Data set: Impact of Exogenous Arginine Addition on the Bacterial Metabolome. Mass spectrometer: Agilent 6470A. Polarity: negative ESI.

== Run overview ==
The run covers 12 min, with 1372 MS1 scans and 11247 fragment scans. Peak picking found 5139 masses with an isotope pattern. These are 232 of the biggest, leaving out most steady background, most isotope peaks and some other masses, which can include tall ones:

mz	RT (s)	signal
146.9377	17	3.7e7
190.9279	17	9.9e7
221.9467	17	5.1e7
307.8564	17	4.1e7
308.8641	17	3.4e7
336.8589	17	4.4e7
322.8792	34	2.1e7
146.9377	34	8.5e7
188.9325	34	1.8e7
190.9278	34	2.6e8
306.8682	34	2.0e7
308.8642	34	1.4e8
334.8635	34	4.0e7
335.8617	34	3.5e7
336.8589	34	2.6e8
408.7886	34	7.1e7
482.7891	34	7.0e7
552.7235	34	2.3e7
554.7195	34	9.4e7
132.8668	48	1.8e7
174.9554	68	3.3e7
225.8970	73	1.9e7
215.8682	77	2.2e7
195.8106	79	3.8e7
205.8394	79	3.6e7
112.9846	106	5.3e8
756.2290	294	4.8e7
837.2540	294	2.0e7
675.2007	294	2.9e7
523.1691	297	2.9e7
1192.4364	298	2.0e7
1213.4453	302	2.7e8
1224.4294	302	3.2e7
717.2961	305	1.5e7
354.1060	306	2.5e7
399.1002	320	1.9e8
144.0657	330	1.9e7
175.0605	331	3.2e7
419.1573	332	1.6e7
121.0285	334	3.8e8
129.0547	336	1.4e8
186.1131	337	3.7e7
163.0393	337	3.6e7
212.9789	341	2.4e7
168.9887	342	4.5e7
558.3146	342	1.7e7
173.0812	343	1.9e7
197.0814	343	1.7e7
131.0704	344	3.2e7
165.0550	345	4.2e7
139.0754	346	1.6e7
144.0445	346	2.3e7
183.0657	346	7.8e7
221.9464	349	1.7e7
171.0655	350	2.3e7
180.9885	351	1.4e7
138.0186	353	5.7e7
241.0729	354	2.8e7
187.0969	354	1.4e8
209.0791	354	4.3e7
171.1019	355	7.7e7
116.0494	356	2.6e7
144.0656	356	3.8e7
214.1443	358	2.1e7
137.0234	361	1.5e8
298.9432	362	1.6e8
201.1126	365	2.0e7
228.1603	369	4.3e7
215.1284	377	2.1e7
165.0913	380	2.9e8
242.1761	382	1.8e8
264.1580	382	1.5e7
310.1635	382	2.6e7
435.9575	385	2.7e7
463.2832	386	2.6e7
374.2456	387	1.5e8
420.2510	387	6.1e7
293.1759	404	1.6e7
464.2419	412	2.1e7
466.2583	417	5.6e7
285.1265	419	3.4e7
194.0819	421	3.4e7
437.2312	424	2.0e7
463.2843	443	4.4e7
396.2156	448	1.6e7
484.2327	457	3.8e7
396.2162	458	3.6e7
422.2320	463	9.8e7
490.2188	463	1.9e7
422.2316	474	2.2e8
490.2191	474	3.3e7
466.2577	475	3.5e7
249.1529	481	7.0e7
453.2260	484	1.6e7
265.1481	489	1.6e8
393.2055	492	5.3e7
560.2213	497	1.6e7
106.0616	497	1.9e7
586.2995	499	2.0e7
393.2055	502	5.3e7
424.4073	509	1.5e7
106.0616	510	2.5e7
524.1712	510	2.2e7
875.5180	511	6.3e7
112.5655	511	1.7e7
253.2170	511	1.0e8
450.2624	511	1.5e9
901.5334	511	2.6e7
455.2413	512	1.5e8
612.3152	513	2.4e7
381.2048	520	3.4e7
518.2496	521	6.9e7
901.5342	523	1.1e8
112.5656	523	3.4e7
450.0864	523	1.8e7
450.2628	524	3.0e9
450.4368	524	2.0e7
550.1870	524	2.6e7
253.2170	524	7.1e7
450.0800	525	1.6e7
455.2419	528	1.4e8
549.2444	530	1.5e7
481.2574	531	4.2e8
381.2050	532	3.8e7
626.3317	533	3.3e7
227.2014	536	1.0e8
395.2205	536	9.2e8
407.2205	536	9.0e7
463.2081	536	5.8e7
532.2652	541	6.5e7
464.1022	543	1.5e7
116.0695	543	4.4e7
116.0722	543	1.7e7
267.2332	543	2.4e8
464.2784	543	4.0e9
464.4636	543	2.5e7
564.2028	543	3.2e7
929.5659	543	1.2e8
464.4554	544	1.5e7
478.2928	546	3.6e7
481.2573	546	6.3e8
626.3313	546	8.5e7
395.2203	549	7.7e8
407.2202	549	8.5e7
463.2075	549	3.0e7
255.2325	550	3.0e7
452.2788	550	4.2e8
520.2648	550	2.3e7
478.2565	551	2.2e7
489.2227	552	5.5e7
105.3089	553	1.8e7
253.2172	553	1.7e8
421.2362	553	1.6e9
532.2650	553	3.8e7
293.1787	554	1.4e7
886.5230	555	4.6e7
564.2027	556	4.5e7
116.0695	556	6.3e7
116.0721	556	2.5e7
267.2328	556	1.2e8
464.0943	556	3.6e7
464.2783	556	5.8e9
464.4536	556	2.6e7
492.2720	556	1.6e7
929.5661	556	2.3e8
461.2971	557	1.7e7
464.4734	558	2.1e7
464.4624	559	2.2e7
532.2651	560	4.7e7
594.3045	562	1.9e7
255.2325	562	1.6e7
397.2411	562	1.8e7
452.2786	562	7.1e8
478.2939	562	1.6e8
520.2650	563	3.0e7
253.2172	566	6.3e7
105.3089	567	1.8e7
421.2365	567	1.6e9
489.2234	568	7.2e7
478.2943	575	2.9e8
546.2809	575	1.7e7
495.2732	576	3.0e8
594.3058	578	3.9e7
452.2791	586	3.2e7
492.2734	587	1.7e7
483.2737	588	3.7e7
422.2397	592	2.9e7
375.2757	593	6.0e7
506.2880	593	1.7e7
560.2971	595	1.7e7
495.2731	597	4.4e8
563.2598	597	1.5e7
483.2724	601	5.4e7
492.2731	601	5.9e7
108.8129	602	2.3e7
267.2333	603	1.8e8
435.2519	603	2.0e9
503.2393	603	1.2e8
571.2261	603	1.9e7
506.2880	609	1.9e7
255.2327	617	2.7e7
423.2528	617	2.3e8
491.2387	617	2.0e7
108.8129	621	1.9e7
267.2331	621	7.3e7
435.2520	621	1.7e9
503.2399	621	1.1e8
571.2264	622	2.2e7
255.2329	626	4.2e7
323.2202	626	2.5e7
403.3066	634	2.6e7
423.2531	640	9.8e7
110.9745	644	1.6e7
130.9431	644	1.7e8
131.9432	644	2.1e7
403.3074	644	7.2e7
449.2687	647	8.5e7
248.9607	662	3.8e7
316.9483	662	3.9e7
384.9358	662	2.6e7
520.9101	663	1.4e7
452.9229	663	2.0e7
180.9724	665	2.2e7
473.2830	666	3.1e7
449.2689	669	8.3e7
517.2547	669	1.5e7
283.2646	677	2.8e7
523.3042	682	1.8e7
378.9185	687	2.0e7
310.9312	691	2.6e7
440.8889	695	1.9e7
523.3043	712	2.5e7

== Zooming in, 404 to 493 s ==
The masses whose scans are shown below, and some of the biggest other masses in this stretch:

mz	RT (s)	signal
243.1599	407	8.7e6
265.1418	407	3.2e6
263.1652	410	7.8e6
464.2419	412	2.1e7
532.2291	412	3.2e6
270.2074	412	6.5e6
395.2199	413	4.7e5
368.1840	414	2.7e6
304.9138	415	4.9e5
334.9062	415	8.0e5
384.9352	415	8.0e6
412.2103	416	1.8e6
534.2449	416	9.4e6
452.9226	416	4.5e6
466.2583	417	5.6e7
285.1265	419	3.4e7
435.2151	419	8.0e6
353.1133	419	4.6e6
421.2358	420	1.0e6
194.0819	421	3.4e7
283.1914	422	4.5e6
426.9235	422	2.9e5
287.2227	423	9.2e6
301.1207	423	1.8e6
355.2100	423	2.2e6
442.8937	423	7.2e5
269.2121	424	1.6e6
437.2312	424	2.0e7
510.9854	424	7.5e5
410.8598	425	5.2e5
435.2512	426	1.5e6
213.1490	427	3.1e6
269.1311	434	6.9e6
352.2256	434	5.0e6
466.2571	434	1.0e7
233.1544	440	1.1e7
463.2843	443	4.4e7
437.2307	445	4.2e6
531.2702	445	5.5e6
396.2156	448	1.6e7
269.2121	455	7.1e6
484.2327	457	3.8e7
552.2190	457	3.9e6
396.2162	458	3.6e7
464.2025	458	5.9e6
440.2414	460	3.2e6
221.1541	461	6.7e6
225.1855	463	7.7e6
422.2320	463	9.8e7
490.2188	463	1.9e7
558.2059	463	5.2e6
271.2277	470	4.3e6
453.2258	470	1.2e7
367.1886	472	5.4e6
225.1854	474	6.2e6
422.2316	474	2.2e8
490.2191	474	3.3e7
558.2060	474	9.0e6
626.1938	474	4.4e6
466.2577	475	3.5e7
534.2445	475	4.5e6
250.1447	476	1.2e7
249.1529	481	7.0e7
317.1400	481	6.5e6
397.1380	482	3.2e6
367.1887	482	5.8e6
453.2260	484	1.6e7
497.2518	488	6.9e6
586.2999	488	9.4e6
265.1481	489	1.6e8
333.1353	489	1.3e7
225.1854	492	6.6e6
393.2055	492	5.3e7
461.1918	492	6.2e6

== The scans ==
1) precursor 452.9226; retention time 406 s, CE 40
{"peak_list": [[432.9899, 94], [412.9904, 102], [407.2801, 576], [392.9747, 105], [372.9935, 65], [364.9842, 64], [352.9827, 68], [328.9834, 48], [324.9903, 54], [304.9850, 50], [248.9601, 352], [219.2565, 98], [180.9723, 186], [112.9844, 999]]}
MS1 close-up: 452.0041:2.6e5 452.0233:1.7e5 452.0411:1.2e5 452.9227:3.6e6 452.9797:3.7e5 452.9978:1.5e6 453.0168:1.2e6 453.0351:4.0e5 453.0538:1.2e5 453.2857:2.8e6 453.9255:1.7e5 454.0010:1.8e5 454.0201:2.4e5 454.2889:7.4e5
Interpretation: Likely inorganic or metal-containing ion. This scan alone may not settle the call. The spectrum may be mixed.

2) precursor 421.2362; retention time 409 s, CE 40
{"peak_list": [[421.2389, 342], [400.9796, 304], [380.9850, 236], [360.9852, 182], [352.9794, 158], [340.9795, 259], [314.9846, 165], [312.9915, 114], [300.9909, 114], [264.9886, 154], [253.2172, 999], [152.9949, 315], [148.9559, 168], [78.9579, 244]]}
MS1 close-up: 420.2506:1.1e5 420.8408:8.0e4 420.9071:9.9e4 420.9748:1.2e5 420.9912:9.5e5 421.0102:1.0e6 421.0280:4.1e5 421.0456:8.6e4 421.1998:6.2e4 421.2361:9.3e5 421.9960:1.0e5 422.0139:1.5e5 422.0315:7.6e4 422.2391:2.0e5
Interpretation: Probably LPA 17:1, C20H39O7P, as [M-H]-. The spectrum may be mixed.

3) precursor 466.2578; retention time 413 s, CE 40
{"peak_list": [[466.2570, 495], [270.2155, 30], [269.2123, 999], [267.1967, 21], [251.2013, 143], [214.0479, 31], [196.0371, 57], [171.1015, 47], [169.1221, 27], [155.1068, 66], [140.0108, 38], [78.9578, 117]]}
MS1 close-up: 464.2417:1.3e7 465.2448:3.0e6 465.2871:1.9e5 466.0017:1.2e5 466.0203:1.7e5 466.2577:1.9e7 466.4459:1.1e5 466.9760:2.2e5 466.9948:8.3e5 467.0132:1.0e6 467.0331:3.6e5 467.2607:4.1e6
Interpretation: The ion is C21H41NO8P-. Class: Glycerophospholipids.
Peaks:
78.9578 O3P-
155.1068 C9H15O2-
171.1015 C9H15O3-
196.0371 C5H11NO5P-
251.2013 C16H27O2-
269.2123 C19H27N-•
466.2570 C21H41NO8P- precursor

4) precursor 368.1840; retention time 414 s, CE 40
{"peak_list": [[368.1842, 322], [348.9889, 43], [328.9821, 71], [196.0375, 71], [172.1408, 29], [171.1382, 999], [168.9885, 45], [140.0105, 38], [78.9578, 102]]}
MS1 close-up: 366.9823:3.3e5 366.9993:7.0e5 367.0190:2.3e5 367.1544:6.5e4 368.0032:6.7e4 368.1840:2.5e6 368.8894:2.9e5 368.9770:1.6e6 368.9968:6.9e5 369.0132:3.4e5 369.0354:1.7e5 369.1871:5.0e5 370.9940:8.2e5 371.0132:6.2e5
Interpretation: lysophosphatidylethanolamine; LPE 10:0; C15H32NO7P; [M-H]-.
Peaks:
78.9578 O3P-
171.1382 C10H19O2- (loss of C5H12NO5P)
196.0375 C5H11NO5P- (loss of C10H20O2)
368.1842 C15H31NO7P- precursor

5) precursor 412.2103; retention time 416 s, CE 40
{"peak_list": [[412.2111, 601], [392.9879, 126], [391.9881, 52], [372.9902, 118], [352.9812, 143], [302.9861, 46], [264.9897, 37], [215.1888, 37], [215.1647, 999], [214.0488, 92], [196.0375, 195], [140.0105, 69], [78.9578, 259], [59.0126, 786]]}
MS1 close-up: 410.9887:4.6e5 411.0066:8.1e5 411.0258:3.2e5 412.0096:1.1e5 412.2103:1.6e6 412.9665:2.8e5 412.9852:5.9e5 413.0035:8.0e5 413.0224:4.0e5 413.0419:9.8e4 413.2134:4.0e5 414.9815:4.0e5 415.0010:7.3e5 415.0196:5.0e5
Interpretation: Tentative formulas, best first: C17H35NO8P-, score 0.56; C24H30NO5-, score 0.19. Assuming C17H35NO8P-: peaks explained: 215.1647 C12H23O3-, 196.0375 C5H11NO5P-, 140.0105 C2H7NO4P-, 78.9578 O3P-, 59.0126 C2H3O2-.

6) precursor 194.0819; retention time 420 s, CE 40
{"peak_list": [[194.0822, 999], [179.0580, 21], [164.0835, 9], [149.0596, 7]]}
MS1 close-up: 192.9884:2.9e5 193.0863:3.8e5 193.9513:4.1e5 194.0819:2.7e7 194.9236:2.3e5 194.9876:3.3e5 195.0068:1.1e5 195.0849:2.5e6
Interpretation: Likely formula C10H13NO3 ([M-H]-, ion C10H12NO3-).
Structure candidates for C10H13NO3 [M-H]-, most likely first:
2-tert-butyl-4-nitrophenol, CC(C)(C)c1cc([N+](=O)[O-])ccc1O 15%
not listed 85%
Peaks:
149.0596 C9H9O2- (loss of CH3NO)
179.0580 C9H9NO3-•
194.0822 C10H12NO3- precursor

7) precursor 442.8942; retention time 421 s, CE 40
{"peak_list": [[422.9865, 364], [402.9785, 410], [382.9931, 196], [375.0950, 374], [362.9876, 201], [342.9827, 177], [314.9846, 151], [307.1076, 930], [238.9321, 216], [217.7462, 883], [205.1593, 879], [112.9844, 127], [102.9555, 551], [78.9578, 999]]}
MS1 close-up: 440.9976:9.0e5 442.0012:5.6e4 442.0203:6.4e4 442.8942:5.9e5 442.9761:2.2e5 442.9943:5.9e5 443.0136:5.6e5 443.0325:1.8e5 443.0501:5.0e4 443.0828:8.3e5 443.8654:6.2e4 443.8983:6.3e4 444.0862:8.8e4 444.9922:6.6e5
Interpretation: Likely inorganic or metal-containing ion. The spectrum may be mixed.

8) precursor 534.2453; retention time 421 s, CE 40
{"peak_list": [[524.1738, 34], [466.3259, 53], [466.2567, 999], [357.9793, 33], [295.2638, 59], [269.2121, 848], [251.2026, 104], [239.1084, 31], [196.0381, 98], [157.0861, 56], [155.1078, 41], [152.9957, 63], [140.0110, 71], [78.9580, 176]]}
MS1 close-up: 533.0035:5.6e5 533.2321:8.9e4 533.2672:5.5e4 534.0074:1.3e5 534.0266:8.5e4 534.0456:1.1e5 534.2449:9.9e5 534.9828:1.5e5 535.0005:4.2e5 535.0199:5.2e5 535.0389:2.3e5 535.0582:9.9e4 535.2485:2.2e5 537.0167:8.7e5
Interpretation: Probably PE 16:0, C21H42NO8P, as [M-H+HCOONa]-. This ion alone may not settle the call.
Peaks:
78.9580 O3P-
155.1078 C9H15O2-
157.0861 C8H13O3-
269.2121 C16H29O3-
295.2638 C19H35O2-
466.2567 C21H41NO8P- (loss of CHNaO2)

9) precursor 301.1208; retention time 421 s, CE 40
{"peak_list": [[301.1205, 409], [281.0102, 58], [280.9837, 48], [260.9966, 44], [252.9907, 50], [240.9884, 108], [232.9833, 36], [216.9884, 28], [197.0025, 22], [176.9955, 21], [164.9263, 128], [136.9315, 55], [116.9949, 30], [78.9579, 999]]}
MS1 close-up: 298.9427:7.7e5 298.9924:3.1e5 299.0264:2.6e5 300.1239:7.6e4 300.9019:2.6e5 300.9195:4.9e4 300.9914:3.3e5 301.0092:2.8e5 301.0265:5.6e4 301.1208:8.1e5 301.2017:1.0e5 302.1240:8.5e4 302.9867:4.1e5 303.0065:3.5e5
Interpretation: Likely formula C14H23O5P ([M-H]-, ion C14H22O5P-). The spectrum may be mixed.
Peaks:
78.9579 O3P-
301.1205 C14H22O5P- precursor

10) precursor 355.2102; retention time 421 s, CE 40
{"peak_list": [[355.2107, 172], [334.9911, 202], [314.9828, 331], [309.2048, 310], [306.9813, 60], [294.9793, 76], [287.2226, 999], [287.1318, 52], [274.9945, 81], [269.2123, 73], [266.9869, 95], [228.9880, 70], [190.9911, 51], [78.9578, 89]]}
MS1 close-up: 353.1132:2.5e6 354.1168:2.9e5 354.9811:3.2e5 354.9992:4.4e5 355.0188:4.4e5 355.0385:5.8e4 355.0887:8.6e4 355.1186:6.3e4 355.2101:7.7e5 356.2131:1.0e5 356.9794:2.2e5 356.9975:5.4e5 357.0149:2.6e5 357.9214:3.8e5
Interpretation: The ion is C17H32NaO6-. This ion alone may not settle the call.
Peaks:
287.2226 C16H31O4- (loss of CHNaO2)
355.2107 C17H32NaO6- precursor

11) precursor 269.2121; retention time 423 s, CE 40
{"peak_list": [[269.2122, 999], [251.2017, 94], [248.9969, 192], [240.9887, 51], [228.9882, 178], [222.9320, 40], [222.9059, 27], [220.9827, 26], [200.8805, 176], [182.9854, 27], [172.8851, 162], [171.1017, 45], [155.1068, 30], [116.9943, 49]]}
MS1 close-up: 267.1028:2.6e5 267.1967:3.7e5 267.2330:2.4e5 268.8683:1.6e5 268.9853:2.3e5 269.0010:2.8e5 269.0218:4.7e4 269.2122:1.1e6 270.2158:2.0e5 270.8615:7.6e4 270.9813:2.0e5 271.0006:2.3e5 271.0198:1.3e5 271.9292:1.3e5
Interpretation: The ion is C16H29O3-.

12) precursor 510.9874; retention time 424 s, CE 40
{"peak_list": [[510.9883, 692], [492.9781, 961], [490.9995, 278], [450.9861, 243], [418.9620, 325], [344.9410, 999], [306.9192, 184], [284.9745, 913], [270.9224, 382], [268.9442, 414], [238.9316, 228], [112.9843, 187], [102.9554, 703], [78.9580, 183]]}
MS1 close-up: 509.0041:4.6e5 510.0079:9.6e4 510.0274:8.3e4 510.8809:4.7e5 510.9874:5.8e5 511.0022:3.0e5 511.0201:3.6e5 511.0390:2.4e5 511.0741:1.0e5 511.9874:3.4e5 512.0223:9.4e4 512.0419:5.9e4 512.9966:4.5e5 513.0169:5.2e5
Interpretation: Likely inorganic or metal-containing ion. The spectrum may be mixed.

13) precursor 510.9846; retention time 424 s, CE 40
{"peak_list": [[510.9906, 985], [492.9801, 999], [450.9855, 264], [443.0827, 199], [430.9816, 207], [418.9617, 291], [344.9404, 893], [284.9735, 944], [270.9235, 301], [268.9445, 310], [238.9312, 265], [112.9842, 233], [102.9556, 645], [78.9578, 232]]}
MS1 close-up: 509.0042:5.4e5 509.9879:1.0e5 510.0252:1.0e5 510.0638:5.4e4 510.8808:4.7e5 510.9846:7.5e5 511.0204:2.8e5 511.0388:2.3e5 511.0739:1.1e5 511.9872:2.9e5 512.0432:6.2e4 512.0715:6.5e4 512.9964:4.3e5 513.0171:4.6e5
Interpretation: Likely inorganic or metal-containing ion. The spectrum may be mixed.

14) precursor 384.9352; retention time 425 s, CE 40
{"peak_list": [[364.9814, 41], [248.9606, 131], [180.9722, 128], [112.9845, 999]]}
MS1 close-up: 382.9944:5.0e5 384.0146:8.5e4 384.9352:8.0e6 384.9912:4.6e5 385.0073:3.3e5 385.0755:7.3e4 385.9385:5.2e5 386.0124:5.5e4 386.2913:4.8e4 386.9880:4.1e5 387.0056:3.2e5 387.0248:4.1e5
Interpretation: Probably not a sample metabolite as such: salt cluster ion, C6O6F9Na2-.

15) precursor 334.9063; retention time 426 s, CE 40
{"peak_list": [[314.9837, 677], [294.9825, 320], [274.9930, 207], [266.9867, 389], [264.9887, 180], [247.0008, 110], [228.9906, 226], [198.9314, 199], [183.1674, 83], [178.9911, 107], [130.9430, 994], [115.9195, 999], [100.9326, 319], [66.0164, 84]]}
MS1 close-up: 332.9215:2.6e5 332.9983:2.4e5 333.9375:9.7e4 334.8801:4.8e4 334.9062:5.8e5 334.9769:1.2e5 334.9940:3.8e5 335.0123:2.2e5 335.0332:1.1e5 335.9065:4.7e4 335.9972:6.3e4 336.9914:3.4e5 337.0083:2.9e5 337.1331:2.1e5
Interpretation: Likely inorganic or metal-containing ion. The spectrum may be mixed.

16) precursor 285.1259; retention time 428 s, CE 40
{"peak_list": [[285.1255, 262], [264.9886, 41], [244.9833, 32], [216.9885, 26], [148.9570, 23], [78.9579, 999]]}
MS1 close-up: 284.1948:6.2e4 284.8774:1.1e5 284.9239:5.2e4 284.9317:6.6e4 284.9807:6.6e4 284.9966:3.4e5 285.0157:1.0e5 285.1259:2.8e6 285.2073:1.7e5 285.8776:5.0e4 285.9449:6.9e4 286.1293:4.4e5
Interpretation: Likely formula C14H23O4P ([M-H]-, ion C14H22O4P-). Class: Organic phosphoric acids and derivatives.
Structure candidates for C14H23O4P [M-H]-, most likely first:
(4-octylphenyl) dihydrogen phosphate, CCCCCCCCc1ccc(OP(=O)(O)O)cc1 9%
(2,4-ditert-butylphenyl) dihydrogen phosphate, CC(C)(C)c1ccc(OP(=O)(O)O)c(C(C)(C)C)c1 7%
not listed 84%
Peaks:
78.9579 O3P-
285.1255 C14H22O4P- precursor

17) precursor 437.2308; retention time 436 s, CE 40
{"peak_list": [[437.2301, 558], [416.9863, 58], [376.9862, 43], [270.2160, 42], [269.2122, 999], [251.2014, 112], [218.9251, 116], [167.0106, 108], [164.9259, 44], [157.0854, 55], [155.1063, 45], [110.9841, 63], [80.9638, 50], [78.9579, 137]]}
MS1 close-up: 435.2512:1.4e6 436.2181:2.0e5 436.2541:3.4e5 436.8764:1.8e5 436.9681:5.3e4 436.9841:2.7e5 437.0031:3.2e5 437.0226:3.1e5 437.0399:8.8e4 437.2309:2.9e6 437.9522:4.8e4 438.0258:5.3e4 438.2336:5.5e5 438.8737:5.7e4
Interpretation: Ion formula probably C20H38O8P-. This ion alone may not settle the call.

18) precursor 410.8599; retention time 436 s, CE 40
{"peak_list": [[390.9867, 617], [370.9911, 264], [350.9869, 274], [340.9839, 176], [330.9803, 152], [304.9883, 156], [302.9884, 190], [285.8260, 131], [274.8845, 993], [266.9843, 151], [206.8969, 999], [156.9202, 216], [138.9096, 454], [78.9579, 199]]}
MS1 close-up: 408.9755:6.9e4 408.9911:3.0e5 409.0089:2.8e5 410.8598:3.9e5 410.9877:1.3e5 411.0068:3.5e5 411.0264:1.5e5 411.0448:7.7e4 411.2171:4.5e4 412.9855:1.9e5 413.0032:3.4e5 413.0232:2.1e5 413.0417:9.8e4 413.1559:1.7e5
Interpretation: Likely inorganic or metal-containing ion. The spectrum may be mixed.

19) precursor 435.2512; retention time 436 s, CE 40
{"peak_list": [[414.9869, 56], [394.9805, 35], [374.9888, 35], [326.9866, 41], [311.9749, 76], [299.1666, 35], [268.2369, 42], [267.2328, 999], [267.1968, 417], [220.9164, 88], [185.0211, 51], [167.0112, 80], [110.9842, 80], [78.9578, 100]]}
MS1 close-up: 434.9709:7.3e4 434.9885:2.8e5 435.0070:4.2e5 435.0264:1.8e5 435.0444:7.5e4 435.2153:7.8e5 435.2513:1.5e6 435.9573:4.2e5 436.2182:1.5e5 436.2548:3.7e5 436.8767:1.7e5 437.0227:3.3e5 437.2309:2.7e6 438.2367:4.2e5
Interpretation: Probably LPA 18:1, C21H41O7P, as [M-H]-. This scan alone may not settle the call. The spectrum may be mixed.
Peaks:
78.9578 O3P-
110.9842 CH4O4P-
167.0112 C4H8O5P-
185.0211 C4H10O6P-
267.2328 C17H31O2- (loss of C4H9O5P)

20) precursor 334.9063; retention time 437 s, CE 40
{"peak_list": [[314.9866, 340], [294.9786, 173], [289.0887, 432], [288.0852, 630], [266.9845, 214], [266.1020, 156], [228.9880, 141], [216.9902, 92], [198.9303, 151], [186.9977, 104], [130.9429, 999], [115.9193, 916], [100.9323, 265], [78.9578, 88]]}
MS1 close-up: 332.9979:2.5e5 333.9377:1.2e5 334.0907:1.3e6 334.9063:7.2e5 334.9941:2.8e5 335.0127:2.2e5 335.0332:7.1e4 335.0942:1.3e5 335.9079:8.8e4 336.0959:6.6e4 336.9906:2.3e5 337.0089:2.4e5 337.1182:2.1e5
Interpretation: Likely inorganic or metal-containing ion. This scan alone may not settle the call.

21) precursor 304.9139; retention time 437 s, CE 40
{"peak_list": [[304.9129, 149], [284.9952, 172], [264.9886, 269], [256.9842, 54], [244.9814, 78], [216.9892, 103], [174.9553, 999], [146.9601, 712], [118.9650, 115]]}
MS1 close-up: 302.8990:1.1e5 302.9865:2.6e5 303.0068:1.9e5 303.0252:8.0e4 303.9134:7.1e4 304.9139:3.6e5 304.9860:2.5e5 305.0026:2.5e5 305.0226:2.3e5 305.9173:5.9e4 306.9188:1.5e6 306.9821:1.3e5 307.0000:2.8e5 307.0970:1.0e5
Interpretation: Likely inorganic or metal-containing ion. The spectrum may be mixed.

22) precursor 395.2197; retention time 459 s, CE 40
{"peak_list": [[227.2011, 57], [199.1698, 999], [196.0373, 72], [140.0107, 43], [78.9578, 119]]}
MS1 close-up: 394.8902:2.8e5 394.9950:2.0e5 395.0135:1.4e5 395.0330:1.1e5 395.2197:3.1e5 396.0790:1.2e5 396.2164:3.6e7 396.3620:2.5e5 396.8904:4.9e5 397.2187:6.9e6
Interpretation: Likely formula C18H37O7P ([M-H]-, ion C18H36O7P-). Class: Glycerophospholipids. This scan alone may not settle the call. The spectrum may be mixed.
Structure candidates for C18H37O7P [M-H]-, most likely first:
CCCCCCCCCCCCCC(=O)OCC(O)COP(=O)(O)OC (in silico) 11%
(2-methoxy-3-phosphonooxypropyl) tetradecanoate, CCCCCCCCCCCCCC(=O)OCC(COP(=O)(O)O)OC 4%
CCCCCCCCCCCCCC(=O)OC(CO)COP(=O)(O)OC (in silico) 4%
not listed 81%
Peaks:
78.9578 O3P-
199.1698 C12H23O2- (loss of C6H13O5P)
227.2011 C14H27O2- (loss of C4H9O5P)

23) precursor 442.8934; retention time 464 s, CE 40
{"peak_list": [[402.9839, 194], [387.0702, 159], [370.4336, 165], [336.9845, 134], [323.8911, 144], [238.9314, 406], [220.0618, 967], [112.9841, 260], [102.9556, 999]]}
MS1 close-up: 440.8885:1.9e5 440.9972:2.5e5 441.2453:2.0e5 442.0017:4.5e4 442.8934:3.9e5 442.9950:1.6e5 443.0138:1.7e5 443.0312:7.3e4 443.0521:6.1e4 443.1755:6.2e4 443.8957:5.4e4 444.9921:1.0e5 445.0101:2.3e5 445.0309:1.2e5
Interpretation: Likely inorganic or metal-containing ion. The spectrum may be mixed.

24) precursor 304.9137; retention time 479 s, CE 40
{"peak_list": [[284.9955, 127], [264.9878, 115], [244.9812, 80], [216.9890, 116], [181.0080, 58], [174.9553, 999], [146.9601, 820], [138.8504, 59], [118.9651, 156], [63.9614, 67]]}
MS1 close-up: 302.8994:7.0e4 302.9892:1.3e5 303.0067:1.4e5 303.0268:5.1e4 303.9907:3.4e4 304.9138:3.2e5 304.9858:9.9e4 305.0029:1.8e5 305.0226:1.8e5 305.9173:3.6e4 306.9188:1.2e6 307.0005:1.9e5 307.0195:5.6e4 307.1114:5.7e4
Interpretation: Likely inorganic or metal-containing ion. The spectrum may be mixed.

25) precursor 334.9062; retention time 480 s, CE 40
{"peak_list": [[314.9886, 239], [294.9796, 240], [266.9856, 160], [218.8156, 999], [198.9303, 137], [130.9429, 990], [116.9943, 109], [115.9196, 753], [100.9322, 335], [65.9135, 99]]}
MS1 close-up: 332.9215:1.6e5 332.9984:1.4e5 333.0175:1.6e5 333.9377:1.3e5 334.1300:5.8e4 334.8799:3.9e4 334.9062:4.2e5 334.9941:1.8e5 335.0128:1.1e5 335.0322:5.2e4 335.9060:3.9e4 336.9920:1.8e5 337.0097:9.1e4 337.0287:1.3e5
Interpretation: Likely inorganic or metal-containing ion.

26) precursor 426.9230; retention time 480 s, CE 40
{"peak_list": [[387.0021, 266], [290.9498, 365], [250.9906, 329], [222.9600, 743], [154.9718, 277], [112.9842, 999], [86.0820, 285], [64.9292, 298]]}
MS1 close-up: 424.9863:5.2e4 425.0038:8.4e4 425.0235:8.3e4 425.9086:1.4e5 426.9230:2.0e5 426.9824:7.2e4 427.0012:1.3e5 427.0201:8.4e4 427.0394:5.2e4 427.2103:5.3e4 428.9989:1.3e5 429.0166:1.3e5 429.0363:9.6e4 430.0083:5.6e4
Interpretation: Likely inorganic or metal-containing ion. The spectrum may be mixed.

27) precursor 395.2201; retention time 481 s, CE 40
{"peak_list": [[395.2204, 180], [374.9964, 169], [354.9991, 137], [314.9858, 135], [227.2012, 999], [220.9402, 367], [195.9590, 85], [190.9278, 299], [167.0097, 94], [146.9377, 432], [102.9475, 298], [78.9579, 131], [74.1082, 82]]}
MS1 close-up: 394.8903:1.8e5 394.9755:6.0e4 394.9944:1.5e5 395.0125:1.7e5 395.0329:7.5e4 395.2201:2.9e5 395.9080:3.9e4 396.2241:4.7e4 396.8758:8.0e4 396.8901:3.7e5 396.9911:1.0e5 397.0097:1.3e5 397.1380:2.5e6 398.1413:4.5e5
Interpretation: Likely formula C18H37O7P ([M-H]-, ion C18H36O7P-). Some main peaks are unassigned, so the spectrum may be mixed. The spectrum may be mixed.

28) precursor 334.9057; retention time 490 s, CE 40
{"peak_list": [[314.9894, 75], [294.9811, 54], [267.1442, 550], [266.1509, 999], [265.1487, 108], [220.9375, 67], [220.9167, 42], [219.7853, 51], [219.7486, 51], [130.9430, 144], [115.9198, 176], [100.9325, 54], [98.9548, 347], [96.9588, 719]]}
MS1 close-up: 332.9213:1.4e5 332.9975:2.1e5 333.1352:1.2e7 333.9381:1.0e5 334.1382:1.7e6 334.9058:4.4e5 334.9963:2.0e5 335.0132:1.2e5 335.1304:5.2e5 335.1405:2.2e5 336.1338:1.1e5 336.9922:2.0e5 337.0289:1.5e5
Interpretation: Likely inorganic or metal-containing ion. This scan alone may not settle the call. The spectrum may be mixed.

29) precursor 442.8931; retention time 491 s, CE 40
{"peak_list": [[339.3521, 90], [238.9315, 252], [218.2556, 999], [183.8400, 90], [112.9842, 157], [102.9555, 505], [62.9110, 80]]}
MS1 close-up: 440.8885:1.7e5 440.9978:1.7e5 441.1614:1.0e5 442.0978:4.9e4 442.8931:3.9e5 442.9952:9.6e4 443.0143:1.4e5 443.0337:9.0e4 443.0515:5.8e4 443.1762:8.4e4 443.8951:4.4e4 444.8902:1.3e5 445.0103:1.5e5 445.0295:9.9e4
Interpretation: Likely inorganic or metal-containing ion. The spectrum may be mixed.

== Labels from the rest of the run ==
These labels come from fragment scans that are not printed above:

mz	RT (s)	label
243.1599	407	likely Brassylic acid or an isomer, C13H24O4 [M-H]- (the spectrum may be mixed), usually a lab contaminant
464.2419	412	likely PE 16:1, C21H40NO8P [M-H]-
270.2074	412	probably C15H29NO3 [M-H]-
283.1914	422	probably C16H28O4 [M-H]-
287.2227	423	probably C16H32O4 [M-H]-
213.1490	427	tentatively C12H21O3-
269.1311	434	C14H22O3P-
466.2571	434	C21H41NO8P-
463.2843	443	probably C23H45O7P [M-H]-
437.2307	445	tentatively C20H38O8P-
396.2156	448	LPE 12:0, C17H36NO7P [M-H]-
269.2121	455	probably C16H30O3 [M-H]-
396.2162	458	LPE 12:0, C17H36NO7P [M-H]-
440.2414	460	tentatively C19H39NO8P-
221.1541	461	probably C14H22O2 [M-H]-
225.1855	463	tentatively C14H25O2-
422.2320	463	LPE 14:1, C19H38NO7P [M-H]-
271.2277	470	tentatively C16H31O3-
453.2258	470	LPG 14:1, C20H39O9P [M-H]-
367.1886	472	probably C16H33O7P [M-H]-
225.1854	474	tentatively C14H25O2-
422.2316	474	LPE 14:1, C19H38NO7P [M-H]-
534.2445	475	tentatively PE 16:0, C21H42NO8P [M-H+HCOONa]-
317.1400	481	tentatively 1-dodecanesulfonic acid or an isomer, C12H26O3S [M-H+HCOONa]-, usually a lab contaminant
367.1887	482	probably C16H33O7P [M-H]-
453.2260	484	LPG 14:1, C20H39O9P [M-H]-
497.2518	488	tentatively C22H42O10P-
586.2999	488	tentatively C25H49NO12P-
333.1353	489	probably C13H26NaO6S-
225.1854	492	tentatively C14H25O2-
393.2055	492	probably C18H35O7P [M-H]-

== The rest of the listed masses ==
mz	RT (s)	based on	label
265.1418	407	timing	probably [M+Na-2H]- of the molecule that gives 243.1599 (likely Brassylic acid or an isomer), usually a lab contaminant
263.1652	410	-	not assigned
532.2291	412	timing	probably [M-H+HCOONa]- of the molecule that gives 464.2419 (likely PE 16:1)
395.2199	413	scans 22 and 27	probably C18H37O7P [M-H]- (the spectrum may be mixed)
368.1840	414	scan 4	LPE 10:0, C15H32NO7P [M-H]-
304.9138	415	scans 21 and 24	probably an inorganic or metal-containing ion
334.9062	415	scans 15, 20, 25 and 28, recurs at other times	probably an inorganic or metal-containing ion (perhaps background, or a peak's tail)
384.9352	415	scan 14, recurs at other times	probably a salt cluster ion (perhaps background, or a peak's tail)
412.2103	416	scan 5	not assigned
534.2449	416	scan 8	likely PE 16:0, C21H42NO8P [M-H+HCOONa]-
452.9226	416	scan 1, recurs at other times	probably an inorganic or metal-containing ion (perhaps background, or a peak's tail)
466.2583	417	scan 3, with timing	probably [M-H]- of the molecule that gives 534.2449 (likely PE 16:0)
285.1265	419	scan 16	probably C14H23O4P [M-H]-
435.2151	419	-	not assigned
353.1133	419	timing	probably [M-H+HCOONa]- of the molecule that gives 285.1265 (C14H23O4P)
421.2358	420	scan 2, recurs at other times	likely LPA 17:1, C20H39O7P [M-H]- (the spectrum may be mixed) (perhaps background, or a peak's tail)
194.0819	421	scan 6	probably C10H13NO3 [M-H]-
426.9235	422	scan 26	probably an inorganic or metal-containing ion
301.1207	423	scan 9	probably C14H23O5P [M-H]- (the spectrum may be mixed)
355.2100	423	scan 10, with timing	probably [M-H+HCOONa]- of the molecule that gives 287.2227 (C16H32O4)
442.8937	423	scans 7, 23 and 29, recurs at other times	probably an inorganic or metal-containing ion (perhaps background, or a peak's tail)
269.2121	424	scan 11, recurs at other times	probably C16H29O3- (perhaps background, or a peak's tail)
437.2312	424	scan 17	tentatively C20H38O8P-
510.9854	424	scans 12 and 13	probably an inorganic or metal-containing ion
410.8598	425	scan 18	probably an inorganic or metal-containing ion
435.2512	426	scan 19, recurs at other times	likely LPA 18:1, C21H41O7P [M-H]- (the spectrum may be mixed) (perhaps background, or a peak's tail)
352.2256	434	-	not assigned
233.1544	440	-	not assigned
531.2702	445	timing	probably [M-H+HCOONa]- of the molecule that gives 463.2843 (C23H45O7P)
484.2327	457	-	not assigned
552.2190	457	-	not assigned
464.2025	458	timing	probably [M-H+HCOONa]- of the molecule that gives 396.2162 (LPE 12:0)
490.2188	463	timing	probably [M-H+HCOONa]- of the molecule that gives 422.2320 (LPE 14:1)
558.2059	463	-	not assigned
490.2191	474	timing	probably [M-H+HCOONa]- of the molecule that gives 422.2316 (LPE 14:1)
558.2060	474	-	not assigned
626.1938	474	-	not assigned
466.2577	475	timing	probably [M-H]- of the molecule that gives 534.2445 (tentatively PE 16:0)
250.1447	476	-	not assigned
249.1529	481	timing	probably [M-H]- of the molecule that gives 317.1400 (tentatively 1-dodecanesulfonic acid or an isomer), usually a lab contaminant
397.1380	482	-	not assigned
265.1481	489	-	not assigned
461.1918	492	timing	probably [M-H+HCOONa]- of the molecule that gives 393.2055 (C18H35O7P)

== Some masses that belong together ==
- At 407 s, 2 masses probably come from one molecule, likely Brassylic acid or an isomer (C13H24O4), usually a lab contaminant: 243.1599 [M-H]- and 265.1418 [M+Na-2H]-.
- At 412 s, 2 masses probably come from one molecule, likely PE 16:1 (C21H40NO8P): 464.2419 [M-H]- and 532.2291 [M-H+HCOONa]-.
- At 416 s, 2 masses probably come from one molecule, likely PE 16:0 (C21H42NO8P): 534.2449 [M-H+HCOONa]- and 466.2583 [M-H]-.
- At 419 s, 2 masses probably come from one molecule, C14H23O4P: 285.1265 [M-H]- and 353.1133 [M-H+HCOONa]-.
- At 423 s, 2 masses probably come from one molecule, C16H32O4: 287.2227 [M-H]- and 355.2100 [M-H+HCOONa]-.
- At 443 s, 2 masses probably come from one molecule, C23H45O7P: 463.2843 [M-H]- and 531.2702 [M-H+HCOONa]-.
- At 458 s, 2 masses probably come from one molecule, LPE 12:0 (C17H36NO7P): 396.2162 [M-H]- and 464.2025 [M-H+HCOONa]-.
- At 463 s, 2 masses probably come from one molecule, LPE 14:1 (C19H38NO7P): 422.2320 [M-H]- and 490.2188 [M-H+HCOONa]-.
- At 474 s, 2 masses probably come from one molecule, LPE 14:1 (C19H38NO7P): 422.2316 [M-H]- and 490.2191 [M-H+HCOONa]-.
- At 475 s, 2 masses probably come from one molecule, tentatively PE 16:0 (C21H42NO8P): 534.2445 [M-H+HCOONa]- and 466.2577 [M-H]-.
- At 481 s, 2 masses probably come from one molecule, tentatively 1-dodecanesulfonic acid or an isomer (C12H26O3S), usually a lab contaminant: 317.1400 [M-H+HCOONa]- and 249.1529 [M-H]-.
- At 492 s, 2 masses probably come from one molecule, C18H35O7P: 393.2055 [M-H]- and 461.1918 [M-H+HCOONa]-.